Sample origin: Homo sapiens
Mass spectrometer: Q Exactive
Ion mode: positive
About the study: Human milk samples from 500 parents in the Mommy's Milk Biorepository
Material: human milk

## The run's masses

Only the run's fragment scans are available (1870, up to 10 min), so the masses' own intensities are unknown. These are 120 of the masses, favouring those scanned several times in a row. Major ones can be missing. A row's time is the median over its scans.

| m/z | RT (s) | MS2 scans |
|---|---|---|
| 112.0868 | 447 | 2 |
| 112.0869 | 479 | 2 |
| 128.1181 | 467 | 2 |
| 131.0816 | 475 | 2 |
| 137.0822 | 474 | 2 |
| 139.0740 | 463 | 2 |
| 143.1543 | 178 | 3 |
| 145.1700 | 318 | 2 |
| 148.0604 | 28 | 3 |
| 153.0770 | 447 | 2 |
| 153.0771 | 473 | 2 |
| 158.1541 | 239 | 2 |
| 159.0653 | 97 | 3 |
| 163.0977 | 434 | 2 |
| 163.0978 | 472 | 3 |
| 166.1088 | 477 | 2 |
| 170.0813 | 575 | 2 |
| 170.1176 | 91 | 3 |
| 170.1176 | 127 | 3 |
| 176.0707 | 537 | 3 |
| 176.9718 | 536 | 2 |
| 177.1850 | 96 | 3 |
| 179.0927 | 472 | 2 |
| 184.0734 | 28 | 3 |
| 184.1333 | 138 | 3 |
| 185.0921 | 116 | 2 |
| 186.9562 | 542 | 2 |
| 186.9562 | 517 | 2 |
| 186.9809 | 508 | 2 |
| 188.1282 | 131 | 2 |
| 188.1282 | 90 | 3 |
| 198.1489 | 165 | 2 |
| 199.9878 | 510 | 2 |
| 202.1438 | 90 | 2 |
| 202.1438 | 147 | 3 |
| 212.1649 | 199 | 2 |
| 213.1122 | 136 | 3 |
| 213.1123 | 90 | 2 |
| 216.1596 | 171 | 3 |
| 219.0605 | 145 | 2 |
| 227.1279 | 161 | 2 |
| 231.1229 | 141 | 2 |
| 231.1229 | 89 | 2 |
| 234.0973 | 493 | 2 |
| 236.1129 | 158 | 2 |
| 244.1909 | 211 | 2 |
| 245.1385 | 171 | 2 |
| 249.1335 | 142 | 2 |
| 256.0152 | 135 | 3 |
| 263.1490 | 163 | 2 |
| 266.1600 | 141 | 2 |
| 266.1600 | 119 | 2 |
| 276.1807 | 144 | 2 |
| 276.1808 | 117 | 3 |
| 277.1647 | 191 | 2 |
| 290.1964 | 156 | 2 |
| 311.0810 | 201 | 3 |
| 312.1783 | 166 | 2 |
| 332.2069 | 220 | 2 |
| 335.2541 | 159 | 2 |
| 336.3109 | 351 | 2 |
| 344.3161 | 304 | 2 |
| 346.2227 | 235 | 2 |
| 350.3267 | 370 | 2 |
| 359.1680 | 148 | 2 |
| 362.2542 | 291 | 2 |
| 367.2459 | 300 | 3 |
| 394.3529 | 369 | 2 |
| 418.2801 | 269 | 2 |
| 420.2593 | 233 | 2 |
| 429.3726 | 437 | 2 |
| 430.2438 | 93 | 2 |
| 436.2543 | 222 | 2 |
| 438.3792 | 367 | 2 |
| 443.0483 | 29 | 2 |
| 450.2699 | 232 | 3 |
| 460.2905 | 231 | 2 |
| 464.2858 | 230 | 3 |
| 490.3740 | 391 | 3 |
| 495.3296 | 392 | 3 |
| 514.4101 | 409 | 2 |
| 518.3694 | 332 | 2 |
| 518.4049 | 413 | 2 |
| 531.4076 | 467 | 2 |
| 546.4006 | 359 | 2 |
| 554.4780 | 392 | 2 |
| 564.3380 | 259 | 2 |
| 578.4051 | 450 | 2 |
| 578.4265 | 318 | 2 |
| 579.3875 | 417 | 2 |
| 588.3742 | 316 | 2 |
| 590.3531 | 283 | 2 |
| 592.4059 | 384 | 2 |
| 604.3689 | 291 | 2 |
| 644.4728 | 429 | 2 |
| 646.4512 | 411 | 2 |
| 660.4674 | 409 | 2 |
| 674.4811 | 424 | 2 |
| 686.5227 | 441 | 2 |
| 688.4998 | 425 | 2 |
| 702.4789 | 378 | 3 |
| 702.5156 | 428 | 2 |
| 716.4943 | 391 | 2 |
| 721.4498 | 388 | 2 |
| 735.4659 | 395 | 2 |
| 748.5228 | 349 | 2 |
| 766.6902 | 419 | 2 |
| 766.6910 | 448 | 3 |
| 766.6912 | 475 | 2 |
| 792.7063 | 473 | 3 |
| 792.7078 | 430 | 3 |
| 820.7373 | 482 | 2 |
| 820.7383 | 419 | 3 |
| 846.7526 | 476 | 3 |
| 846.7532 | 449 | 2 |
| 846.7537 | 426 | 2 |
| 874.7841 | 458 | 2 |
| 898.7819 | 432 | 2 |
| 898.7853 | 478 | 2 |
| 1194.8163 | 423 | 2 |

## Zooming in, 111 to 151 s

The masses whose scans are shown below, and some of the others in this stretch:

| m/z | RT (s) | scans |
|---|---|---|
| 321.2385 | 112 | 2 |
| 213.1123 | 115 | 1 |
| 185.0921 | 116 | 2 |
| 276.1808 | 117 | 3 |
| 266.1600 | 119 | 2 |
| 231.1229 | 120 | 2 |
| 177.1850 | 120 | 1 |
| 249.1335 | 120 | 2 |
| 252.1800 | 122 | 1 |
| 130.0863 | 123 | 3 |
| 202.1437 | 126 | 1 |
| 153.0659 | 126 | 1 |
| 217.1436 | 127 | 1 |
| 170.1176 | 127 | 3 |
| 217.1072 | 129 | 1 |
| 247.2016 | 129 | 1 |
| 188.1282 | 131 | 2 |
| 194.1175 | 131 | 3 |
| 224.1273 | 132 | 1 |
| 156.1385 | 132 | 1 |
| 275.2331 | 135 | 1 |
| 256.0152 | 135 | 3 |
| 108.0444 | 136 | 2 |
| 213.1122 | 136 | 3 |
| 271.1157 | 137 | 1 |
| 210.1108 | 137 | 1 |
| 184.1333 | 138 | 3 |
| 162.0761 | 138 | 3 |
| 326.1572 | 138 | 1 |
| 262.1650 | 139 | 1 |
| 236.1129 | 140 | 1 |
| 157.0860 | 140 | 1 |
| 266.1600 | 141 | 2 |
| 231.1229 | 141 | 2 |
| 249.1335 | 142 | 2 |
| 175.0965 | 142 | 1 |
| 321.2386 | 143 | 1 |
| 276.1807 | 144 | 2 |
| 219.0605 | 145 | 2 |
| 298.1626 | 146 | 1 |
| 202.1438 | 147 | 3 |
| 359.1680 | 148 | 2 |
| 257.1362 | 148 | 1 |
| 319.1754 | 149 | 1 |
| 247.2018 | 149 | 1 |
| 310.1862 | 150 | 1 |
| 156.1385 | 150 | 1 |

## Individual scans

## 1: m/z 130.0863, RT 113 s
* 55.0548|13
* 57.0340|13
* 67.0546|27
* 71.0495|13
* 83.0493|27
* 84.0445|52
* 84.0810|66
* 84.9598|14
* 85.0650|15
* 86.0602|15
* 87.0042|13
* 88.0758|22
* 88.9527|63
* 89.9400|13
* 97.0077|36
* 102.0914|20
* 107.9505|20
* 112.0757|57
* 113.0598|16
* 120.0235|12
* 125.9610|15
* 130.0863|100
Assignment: The ion is C6H12NO2+.
Assigned peaks:
- 130.0863 precursor
- 113.0598 C6H9O2+
- 112.0757 C6H10NO+
- 102.0914 C5H12NO+
- 88.0758 C4H10NO+
- 86.0602 C4H8NO+
- 85.0650 C5H9O+
- 84.0810 C5H10N+
- 84.0445 C4H6NO+
- 83.0493 C5H7O+
- 71.0495 C4H7O+
- 67.0546 C5H7+
- 57.0340 C3H5O+
- 55.0548 C4H7+

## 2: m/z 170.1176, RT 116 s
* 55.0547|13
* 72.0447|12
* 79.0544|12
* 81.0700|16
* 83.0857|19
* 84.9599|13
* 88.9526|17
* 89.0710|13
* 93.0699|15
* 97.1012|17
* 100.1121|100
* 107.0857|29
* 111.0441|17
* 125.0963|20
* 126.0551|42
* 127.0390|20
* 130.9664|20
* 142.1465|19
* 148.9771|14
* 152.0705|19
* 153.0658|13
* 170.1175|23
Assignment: The ion is C9H16NO2+.
Assigned peaks:
- 170.1175 precursor
- 126.0551 C6H8NO2+
- 125.0963 C8H13O+
- 111.0441 C6H7O2+
- 107.0857 C8H11+
- 100.1121 C6H14N+
- 97.1012 C7H13+
- 93.0699 C7H9+
- 83.0857 C6H11+
- 81.0700 C6H9+
- 79.0544 C6H7+
- 72.0447 C3H6NO+
- 55.0547 C4H7+

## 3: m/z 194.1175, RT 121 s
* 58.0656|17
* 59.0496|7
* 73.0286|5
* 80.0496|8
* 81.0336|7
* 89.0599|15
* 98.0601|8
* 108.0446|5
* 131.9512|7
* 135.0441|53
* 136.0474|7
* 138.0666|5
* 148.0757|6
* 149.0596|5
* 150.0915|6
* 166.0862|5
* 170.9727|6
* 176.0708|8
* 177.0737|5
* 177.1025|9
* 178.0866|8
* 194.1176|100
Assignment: The ion is C11H16NO2+.
Structure candidates, most likely first:
- (3-carboxyphenyl)methyl-trimethylazanium, C[N+](C)(C)Cc1cccc(C(=O)O)c1 as [M]+: 22%
- (4-carboxyphenyl)methyl-trimethylazanium, C[N+](C)(C)Cc1ccc(C(=O)O)cc1 as [M]+: 15%
- 1,3-Benzodioxolylbutanamine, CCC(N)Cc1ccc2c(c1)OCO2 as [M+H]+: 8%
- C[N+](C)(C)Cc1ccc2c(c1)OCO2 as [M]+ (in silico): 3%
- other: 52%
Assigned peaks:
- 194.1176 precursor
- 178.0866 C10H12NO2+
- 166.0862 C9H12NO2+
- 150.0915 C9H12NO+
- 149.0596 C9H9O2+
- 148.0757 C9H10NO+
- 135.0441 C8H7O2+
- 108.0446 C6H6NO+
- 98.0601 C5H8NO+
- 81.0336 C5H5O+
- 80.0496 C5H6N+
- 73.0286 C3H5O2+
- 59.0496 C3H7O+
- 58.0656 C3H8N+

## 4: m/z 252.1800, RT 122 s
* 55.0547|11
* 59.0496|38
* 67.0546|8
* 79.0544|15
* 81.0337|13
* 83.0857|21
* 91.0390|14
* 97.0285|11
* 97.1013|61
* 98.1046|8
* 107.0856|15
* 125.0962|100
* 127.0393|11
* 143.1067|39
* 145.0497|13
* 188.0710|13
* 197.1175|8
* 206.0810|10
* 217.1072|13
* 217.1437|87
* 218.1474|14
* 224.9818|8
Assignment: Likely formula C11H22O5 ([M+NH4]+, ion C11H26NO5+).
Assigned peaks:
- 217.1437 C11H21O4+
- 143.1067 C8H15O2+
- 127.0393 C6H7O3+
- 125.0962 C8H13O+
- 107.0856 C8H11+
- 97.1013 C7H13+
- 97.0285 C5H5O2+
- 91.0390 C3H7O3+
- 83.0857 C6H11+
- 81.0337 C5H5O+
- 79.0544 C6H7+
- 67.0546 C5H7+
- 59.0496 C3H7O+
- 55.0547 C4H7+

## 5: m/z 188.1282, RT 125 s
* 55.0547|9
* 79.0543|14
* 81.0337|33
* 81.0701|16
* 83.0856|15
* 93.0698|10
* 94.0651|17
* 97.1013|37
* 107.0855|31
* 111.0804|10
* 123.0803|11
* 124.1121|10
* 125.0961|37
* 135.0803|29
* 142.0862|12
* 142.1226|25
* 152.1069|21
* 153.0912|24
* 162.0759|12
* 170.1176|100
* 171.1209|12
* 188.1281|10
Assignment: The ion is C9H18NO3+.
Assigned peaks:
- 188.1281 precursor
- 170.1176 C9H16NO2+
- 153.0912 C9H13O2+
- 152.1069 C9H14NO+
- 142.1226 C8H16NO+
- 142.0862 C7H12NO2+
- 135.0803 C9H11O+
- 125.0961 C8H13O+
- 124.1121 C8H14N+
- 123.0803 C8H11O+
- 111.0804 C7H11O+
- 107.0855 C8H11+
- 97.1013 C7H13+
- 94.0651 C6H8N+
- 93.0698 C7H9+
- 83.0856 C6H11+
- 81.0701 C6H9+
- 81.0337 C5H5O+
- 79.0543 C6H7+
- 55.0547 C4H7+

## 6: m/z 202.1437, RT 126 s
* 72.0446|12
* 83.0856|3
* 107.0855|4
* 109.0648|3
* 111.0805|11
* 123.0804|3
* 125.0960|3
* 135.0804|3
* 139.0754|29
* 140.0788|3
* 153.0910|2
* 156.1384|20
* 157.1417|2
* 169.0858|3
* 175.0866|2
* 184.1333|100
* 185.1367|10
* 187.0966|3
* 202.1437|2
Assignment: Likely formula C10H19NO3 ([M+H]+, ion C10H20NO3+).
Structure candidates for C10H19NO3 [M+H]+, most likely first:
- 8-(dimethylamino)-8-oxooctanoic acid, CN(C)C(=O)CCCCCCC(=O)O (in silico): 19%
- other: 81%
Assigned peaks:
- 202.1437 precursor
- 184.1333 C10H18NO2+
- 156.1384 C9H18NO+
- 139.0754 C8H11O2+
- 111.0805 C7H11O+
- 107.0855 C8H11+
- 72.0446 C3H6NO+

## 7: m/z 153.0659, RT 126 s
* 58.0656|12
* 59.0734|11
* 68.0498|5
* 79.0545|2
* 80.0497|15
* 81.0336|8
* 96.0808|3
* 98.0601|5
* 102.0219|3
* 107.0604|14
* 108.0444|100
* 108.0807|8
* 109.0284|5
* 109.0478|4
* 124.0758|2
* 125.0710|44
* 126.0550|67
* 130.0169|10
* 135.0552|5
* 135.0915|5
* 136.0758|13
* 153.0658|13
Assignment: Likely formula C7H8N2O2 ([M+H]+, ion C7H9N2O2+).
Assigned peaks:
- 153.0658 precursor
- 135.0552 C7H7N2O+
- 126.0550 C6H8NO2+
- 125.0710 C6H9N2O+
- 109.0284 C6H5O2+
- 108.0444 C6H6NO+
- 107.0604 C6H7N2+
- 98.0601 C5H8NO+
- 81.0336 C5H5O+
- 80.0497 C5H6N+
- 68.0498 C4H6N+

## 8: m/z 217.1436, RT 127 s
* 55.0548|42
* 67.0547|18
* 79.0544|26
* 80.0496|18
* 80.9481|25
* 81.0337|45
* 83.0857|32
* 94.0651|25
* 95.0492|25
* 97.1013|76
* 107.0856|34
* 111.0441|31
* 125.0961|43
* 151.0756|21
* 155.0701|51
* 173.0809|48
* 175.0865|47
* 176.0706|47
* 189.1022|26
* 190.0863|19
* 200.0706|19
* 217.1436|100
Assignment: The ion is C11H21O4+.
Structure candidates for C11H20O4 [M+H]+, most likely first:
- Dimethyl azelate, COC(=O)CCCCCCCC(=O)OC: 46%
- azelaic acid monoethyl ester, CCOC(=O)CCCCCCCC(=O)O: 18%
- 4alpha-(3,5-dihydroxy-heptyl)-3alpha-methyl-2-oxetanone, CCC(O)CC(O)CCC1OC(=O)C1C: 3%
- other: 33%
Assigned peaks:
- 217.1436 precursor
- 173.0809 C8H13O4+
- 155.0701 C8H11O3+
- 151.0756 C9H11O2+
- 125.0961 C8H13O+
- 111.0441 C6H7O2+
- 107.0856 C8H11+
- 97.1013 C7H13+
- 95.0492 C6H7O+
- 83.0857 C6H11+
- 81.0337 C5H5O+
- 79.0544 C6H7+
- 67.0547 C5H7+
- 55.0548 C4H7+

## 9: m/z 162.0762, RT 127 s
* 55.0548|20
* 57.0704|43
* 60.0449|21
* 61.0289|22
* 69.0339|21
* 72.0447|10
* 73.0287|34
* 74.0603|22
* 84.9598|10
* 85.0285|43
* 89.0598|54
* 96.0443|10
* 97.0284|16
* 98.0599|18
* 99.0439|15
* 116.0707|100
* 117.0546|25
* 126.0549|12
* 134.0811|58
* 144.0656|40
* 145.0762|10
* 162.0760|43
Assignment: The ion is C6H12NO4+.
Assigned peaks:
- 162.0760 precursor
- 144.0656 C6H10NO3+
- 134.0811 C5H12NO3+
- 126.0549 C6H8NO2+
- 117.0546 C5H9O3+
- 116.0707 C5H10NO2+
- 99.0439 C5H7O2+
- 98.0599 C5H8NO+
- 97.0284 C5H5O2+
- 96.0443 C5H6NO+
- 89.0598 C4H9O2+
- 85.0285 C4H5O2+
- 74.0603 C3H8NO+
- 73.0287 C3H5O2+
- 72.0447 C3H6NO+
- 69.0339 C4H5O+
- 61.0289 C2H5O2+
- 60.0449 C2H6NO+
- 57.0704 C4H9+
- 55.0548 C4H7+

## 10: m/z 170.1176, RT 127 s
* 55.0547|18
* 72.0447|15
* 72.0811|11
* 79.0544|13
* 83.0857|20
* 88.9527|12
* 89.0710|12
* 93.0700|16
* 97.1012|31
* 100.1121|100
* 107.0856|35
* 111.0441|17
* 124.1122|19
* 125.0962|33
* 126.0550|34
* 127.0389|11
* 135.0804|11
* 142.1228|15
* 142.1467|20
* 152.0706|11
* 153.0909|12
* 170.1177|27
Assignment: The ion is C9H16NO2+.
Assigned peaks:
- 170.1177 precursor
- 153.0909 C9H13O2+
- 142.1228 C8H16NO+
- 135.0804 C9H11O+
- 126.0550 C6H8NO2+
- 125.0962 C8H13O+
- 124.1122 C8H14N+
- 111.0441 C6H7O2+
- 107.0856 C8H11+
- 100.1121 C6H14N+
- 97.1012 C7H13+
- 93.0700 C7H9+
- 83.0857 C6H11+
- 79.0544 C6H7+
- 72.0811 C4H10N+
- 72.0447 C3H6NO+
- 55.0547 C4H7+

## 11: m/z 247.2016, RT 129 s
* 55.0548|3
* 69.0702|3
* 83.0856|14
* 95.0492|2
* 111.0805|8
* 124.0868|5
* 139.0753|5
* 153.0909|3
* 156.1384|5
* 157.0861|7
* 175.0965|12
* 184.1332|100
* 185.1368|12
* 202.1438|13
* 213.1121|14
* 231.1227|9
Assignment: Tentative composition C12H27N2O3+.
Assigned peaks:
- 202.1438 C10H20NO3+
- 184.1332 C10H18NO2+
- 156.1384 C9H18NO+
- 111.0805 C7H11O+
- 83.0856 C6H11+

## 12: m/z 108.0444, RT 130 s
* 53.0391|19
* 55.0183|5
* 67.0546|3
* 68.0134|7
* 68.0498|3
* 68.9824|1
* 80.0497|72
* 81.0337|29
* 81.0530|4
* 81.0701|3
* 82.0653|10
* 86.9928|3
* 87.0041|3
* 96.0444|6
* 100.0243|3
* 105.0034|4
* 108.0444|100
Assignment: The ion is C6H6NO+.
Structure candidates, most likely first:
- 3-amino-4-hydroxycyclohexa-2,5-dien-1-one, NC1=CC(=O)C=CC1O as [M+H-H2O]+: 9%
- Pyridine-3-carbaldehyde, O=Cc1cccnc1 as [M+H]+: 5%
- other: 86%
Assigned peaks:
- 108.0444 precursor
- 81.0337 C5H5O+
- 80.0497 C5H6N+
- 68.0134 C3H2NO+
- 55.0183 C3H3O+
- 53.0391 C4H5+

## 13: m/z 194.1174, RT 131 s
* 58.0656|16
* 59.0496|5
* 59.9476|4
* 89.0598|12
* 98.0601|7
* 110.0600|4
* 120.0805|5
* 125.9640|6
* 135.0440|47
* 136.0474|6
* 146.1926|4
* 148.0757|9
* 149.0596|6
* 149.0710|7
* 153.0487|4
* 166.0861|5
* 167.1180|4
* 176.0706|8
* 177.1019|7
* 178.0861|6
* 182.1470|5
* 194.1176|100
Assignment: The ion is C11H16NO2+.
Structure candidates, most likely first:
- (3-carboxyphenyl)methyl-trimethylazanium, C[N+](C)(C)Cc1cccc(C(=O)O)c1 as [M]+: 21%
- (4-carboxyphenyl)methyl-trimethylazanium, C[N+](C)(C)Cc1ccc(C(=O)O)cc1 as [M]+: 15%
- 1,3-Benzodioxolylbutanamine, CCC(N)Cc1ccc2c(c1)OCO2 as [M+H]+: 8%
- C[N+](C)(C)Cc1ccc2c(c1)OCO2 as [M]+ (in silico): 3%
- other: 53%
Assigned peaks:
- 194.1176 precursor
- 178.0861 C10H12NO2+
- 166.0861 C9H12NO2+
- 149.0596 C9H9O2+
- 148.0757 C9H10NO+
- 135.0440 C8H7O2+
- 120.0805 C8H10N+
- 110.0600 C6H8NO+
- 98.0601 C5H8NO+
- 59.0496 C3H7O+
- 58.0656 C3H8N+

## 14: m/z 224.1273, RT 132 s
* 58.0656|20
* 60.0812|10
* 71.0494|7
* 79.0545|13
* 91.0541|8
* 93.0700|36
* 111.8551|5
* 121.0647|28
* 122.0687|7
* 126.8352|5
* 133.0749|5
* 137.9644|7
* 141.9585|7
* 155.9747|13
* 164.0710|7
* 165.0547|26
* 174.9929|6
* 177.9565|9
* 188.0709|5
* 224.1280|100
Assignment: The ion is C12H18NO3+.
Assigned peaks:
- 224.1280 precursor
- 165.0547 C9H9O3+
- 164.0710 C9H10NO2+
- 121.0647 C8H9O+
- 93.0700 C7H9+
- 91.0541 C7H7+
- 79.0545 C6H7+
- 71.0494 C4H7O+
- 60.0812 C3H10N+
- 58.0656 C3H8N+

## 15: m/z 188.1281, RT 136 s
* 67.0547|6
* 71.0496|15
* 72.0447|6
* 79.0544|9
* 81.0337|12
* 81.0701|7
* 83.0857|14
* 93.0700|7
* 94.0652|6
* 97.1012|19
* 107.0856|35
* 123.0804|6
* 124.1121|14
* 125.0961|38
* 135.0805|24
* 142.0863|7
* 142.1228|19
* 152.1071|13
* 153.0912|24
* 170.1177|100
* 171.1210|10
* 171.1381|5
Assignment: Likely formula C9H17NO3 ([M+H]+, ion C9H18NO3+).
Structure candidates for C9H17NO3 [M+H]+, most likely first:
- 9-amino-9-oxononanoic acid, NC(=O)CCCCCCCC(=O)O: 32%
- 8-amino-7-oxononanoic acid, CC(N)C(=O)CCCCCC(=O)O: 7%
- 8-amino-2-methyl-8-oxooctanoic acid, CC(CCCCCC(N)=O)C(=O)O: 5%
- other: 56%
Assigned peaks:
- 170.1177 C9H16NO2+
- 153.0912 C9H13O2+
- 152.1071 C9H14NO+
- 142.1228 C8H16NO+
- 142.0863 C7H12NO2+
- 135.0805 C9H11O+
- 125.0961 C8H13O+
- 124.1121 C8H14N+
- 123.0804 C8H11O+
- 107.0856 C8H11+
- 97.1012 C7H13+
- 94.0652 C6H8N+
- 93.0700 C7H9+
- 83.0857 C6H11+
- 81.0701 C6H9+
- 81.0337 C5H5O+
- 79.0544 C6H7+
- 72.0447 C3H6NO+
- 71.0496 C4H7O+
- 67.0547 C5H7+

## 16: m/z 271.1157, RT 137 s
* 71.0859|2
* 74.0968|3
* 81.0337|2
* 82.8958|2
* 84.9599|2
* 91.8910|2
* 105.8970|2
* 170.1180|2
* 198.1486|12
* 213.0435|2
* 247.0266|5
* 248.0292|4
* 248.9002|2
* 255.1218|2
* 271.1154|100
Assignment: The ion is C11H20NaO6+. Another ion of the same compound would help confirm this.

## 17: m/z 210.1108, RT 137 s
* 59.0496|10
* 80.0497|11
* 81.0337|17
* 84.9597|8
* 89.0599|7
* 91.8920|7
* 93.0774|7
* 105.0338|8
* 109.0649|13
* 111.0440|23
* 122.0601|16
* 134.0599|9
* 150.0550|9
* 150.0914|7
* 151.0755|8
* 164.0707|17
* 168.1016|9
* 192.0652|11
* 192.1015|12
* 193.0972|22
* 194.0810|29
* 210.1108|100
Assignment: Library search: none. Formula: undetermined. Low-mass fragments fit 151.0755 C9H11O2+, 150.0914 C9H12NO+, 122.0601 C7H8NO+, 111.0440 C6H7O2+, 109.0649 C7H9O+, 89.0599 C4H9O2+, 81.0337 C5H5O+, 80.0497 C5H6N+, 59.0496 C3H7O+.

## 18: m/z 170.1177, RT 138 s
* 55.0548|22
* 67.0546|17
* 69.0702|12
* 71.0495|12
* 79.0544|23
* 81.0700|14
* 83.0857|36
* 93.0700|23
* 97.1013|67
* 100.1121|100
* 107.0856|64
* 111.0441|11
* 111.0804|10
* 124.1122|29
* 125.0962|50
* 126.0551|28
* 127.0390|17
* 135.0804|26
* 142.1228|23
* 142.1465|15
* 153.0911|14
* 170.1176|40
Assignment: Comes out with scan 15, and the two masses fit one molecule, C9H17NO3, as [M+H]+ there and [M+H-H2O]+ here. The ion is then C9H16NO2+.
Assigned peaks:
- 170.1176 precursor
- 153.0911 C9H13O2+
- 142.1228 C8H16NO+
- 135.0804 C9H11O+
- 126.0551 C6H8NO2+
- 125.0962 C8H13O+
- 124.1122 C8H14N+
- 111.0804 C7H11O+
- 111.0441 C6H7O2+
- 107.0856 C8H11+
- 100.1121 C6H14N+
- 97.1013 C7H13+
- 93.0700 C7H9+
- 83.0857 C6H11+
- 81.0700 C6H9+
- 79.0544 C6H7+
- 71.0495 C4H7O+
- 69.0702 C5H9+
- 67.0546 C5H7+
- 55.0548 C4H7+

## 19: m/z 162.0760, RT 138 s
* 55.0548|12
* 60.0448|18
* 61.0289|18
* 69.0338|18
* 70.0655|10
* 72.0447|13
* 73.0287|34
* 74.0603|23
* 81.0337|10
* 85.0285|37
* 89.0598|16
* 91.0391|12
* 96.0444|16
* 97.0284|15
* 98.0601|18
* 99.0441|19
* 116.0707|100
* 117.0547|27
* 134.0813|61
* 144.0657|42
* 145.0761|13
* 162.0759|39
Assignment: The ion is C6H12NO4+.
Assigned peaks:
- 162.0759 precursor
- 144.0657 C6H10NO3+
- 134.0813 C5H12NO3+
- 117.0547 C5H9O3+
- 116.0707 C5H10NO2+
- 99.0441 C5H7O2+
- 98.0601 C5H8NO+
- 97.0284 C5H5O2+
- 96.0444 C5H6NO+
- 91.0391 C3H7O3+
- 89.0598 C4H9O2+
- 85.0285 C4H5O2+
- 81.0337 C5H5O+
- 74.0603 C3H8NO+
- 73.0287 C3H5O2+
- 72.0447 C3H6NO+
- 70.0655 C4H8N+
- 69.0338 C4H5O+
- 61.0289 C2H5O2+
- 60.0448 C2H6NO+
- 55.0548 C4H7+

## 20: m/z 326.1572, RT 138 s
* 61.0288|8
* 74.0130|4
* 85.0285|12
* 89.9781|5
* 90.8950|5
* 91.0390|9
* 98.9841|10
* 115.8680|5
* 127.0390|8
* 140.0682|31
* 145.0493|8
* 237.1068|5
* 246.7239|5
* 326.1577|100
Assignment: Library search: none. Ranked ion formulas (unconfirmed): C14H25NNaO6+ 0.12. Low-mass fragments fit 127.0390 C6H7O3+, 91.0390 C3H7O3+, 85.0285 C4H5O2+, 61.0288 C2H5O2+.

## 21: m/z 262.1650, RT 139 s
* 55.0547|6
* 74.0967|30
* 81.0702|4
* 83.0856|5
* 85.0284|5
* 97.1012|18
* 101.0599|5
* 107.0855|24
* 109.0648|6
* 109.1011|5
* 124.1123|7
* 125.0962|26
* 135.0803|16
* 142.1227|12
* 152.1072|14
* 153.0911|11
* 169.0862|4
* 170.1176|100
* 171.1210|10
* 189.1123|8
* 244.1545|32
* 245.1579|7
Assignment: Likely formula C12H23NO5 ([M+H]+, ion C12H24NO5+).
Structure candidates for C12H23NO5 [M+H]+, most likely first:
- NC(=O)CCCCCCCC(=O)OCC(O)CO (in silico): 16%
- other: 84%
Assigned peaks:
- 244.1545 C12H22NO4+
- 189.1123 C9H17O4+
- 170.1176 C9H16NO2+
- 169.0862 C9H13O3+
- 153.0911 C9H13O2+
- 152.1072 C9H14NO+
- 142.1227 C8H16NO+
- 135.0803 C9H11O+
- 125.0962 C8H13O+
- 124.1123 C8H14N+
- 109.1011 C8H13+
- 109.0648 C7H9O+
- 107.0855 C8H11+
- 101.0599 C5H9O2+
- 97.1012 C7H13+
- 85.0284 C4H5O2+
- 83.0856 C6H11+
- 81.0702 C6H9+
- 74.0967 C4H12N+
- 55.0547 C4H7+

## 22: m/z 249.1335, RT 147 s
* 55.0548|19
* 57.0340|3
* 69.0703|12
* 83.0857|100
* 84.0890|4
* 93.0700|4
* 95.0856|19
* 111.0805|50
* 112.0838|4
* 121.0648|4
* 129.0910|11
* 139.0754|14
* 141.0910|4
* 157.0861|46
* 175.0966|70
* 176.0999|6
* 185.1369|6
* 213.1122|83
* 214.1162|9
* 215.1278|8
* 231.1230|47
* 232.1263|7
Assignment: A weak lead: MG 8:1;O2, C11H20O6, [M+H]+.
Assigned peaks:
- 231.1230 C11H19O5+
- 213.1122 C11H17O4+
- 175.0966 C8H15O4+
- 157.0861 C8H13O3+
- 139.0754 C8H11O2+
- 129.0910 C7H13O2+
- 111.0805 C7H11O+
- 95.0856 C7H11+
- 93.0700 C7H9+
- 83.0857 C6H11+
- 69.0703 C5H9+
- 55.0548 C4H7+

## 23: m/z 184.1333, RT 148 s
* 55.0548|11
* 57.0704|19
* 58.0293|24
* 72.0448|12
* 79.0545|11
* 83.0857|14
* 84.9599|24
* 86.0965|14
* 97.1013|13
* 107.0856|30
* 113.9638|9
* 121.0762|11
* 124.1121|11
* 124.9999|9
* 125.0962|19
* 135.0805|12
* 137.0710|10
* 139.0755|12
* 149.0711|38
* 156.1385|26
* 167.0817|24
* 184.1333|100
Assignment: The ion is C10H18NO2+. Another ion of the same compound would help confirm this.
Assigned peaks:
- 184.1333 precursor
- 156.1385 C9H18NO+
- 139.0755 C8H11O2+
- 135.0805 C9H11O+
- 125.0962 C8H13O+
- 124.1121 C8H14N+
- 107.0856 C8H11+
- 97.1013 C7H13+
- 86.0965 C5H12N+
- 83.0857 C6H11+
- 79.0545 C6H7+
- 72.0448 C3H6NO+
- 58.0293 C2H4NO+
- 57.0704 C4H9+
- 55.0548 C4H7+

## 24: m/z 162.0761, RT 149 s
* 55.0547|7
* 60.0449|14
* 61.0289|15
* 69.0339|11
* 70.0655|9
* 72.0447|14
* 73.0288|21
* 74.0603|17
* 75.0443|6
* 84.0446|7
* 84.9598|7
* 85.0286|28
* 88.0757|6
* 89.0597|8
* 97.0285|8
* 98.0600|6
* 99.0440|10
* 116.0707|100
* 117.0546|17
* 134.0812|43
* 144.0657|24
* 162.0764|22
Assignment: The ion is C6H12NO4+.
Assigned peaks:
- 162.0764 precursor
- 144.0657 C6H10NO3+
- 134.0812 C5H12NO3+
- 117.0546 C5H9O3+
- 116.0707 C5H10NO2+
- 99.0440 C5H7O2+
- 98.0600 C5H8NO+
- 97.0285 C5H5O2+
- 89.0597 C4H9O2+
- 88.0757 C4H10NO+
- 85.0286 C4H5O2+
- 84.0446 C4H6NO+
- 75.0443 C3H7O2+
- 74.0603 C3H8NO+
- 73.0288 C3H5O2+
- 72.0447 C3H6NO+
- 70.0655 C4H8N+
- 69.0339 C4H5O+
- 61.0289 C2H5O2+
- 60.0449 C2H6NO+
- 55.0547 C4H7+

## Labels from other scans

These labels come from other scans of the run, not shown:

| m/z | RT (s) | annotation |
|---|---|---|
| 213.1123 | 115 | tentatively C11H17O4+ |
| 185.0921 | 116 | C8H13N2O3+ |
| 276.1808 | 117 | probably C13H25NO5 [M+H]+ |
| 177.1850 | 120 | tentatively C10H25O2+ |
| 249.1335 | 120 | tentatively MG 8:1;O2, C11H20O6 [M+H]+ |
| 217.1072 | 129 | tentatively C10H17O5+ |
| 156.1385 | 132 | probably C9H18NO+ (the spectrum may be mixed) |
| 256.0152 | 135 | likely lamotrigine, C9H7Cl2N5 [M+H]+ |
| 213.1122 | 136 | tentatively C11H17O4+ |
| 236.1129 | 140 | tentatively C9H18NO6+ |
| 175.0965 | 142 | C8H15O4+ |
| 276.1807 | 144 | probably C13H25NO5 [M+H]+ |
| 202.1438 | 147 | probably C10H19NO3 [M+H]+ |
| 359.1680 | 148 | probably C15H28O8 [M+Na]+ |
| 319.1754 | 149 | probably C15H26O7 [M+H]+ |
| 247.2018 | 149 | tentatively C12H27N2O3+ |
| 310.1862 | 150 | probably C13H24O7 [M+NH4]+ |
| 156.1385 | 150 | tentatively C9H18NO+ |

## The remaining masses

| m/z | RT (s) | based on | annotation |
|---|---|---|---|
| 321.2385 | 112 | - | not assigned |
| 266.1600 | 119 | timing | probably [M+NH4]+ of the molecule that gives 249.1335 (tentatively MG 8:1;O2) |
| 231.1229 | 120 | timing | probably [M+H-H2O]+ of the molecule that gives 249.1335 (tentatively MG 8:1;O2) |
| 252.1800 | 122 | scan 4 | probably C11H22O5 [M+NH4]+ |
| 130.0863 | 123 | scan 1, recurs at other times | C6H12NO2+ (perhaps background, or a peak's tail) |
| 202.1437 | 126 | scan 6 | probably C10H19NO3 [M+H]+ |
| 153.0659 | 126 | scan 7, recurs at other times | probably C7H8N2O2 [M+H]+ (perhaps background, or a peak's tail) |
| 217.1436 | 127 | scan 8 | C11H21O4+ |
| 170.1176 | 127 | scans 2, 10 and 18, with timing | probably [M+H-H2O]+ of the molecule that gives 188.1282 (C9H17NO3) |
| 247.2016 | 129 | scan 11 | tentatively C12H27N2O3+ |
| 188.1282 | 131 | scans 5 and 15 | probably C9H17NO3 [M+H]+ |
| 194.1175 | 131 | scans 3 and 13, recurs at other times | C11H16NO2+ (perhaps background, or a peak's tail) |
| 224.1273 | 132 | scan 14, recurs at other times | C12H18NO3+ (perhaps background, or a peak's tail) |
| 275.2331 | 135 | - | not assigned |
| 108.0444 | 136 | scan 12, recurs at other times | C6H6NO+ (perhaps background, or a peak's tail) |
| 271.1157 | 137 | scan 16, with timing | probably [M+Na]+ of the molecule that gives 249.1335 (tentatively MG 8:1;O2) |
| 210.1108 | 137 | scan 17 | not assigned |
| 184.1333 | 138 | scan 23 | probably C10H18NO2+ |
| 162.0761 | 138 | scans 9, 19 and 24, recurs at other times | C6H12NO4+ (perhaps background, or a peak's tail) |
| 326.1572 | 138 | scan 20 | not assigned |
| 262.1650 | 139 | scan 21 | probably C12H23NO5 [M+H]+ |
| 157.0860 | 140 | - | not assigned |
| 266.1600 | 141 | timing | probably [M+NH4]+ of the molecule that gives 249.1335 (tentatively MG 8:1;O2) |
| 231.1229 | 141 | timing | probably [M+H-H2O]+ of the molecule that gives 249.1335 (tentatively MG 8:1;O2) |
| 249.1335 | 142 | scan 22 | tentatively MG 8:1;O2, C11H20O6 [M+H]+ |
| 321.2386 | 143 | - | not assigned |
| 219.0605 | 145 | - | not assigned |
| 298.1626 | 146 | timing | probably [M+Na]+ of the molecule that gives 276.1807 (C13H25NO5) |
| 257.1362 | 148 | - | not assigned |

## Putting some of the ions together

- At 120 s, 3 masses probably come from one molecule, tentatively MG 8:1;O2 (C11H20O6): 249.1335 [M+H]+, 266.1600 [M+NH4]+ and 231.1229 [M+H-H2O]+.
- At 131 s, 2 masses probably come from one molecule, C9H17NO3: 188.1282 [M+H]+ and 170.1176 [M+H-H2O]+.
- At 142 s, 4 masses probably come from one molecule, tentatively MG 8:1;O2 (C11H20O6): 249.1335 [M+H]+, 271.1157 [M+Na]+, 266.1600 [M+NH4]+ and 231.1229 [M+H-H2O]+.
- At 144 s, 2 masses probably come from one molecule, C13H25NO5: 276.1807 [M+H]+ and 298.1626 [M+Na]+.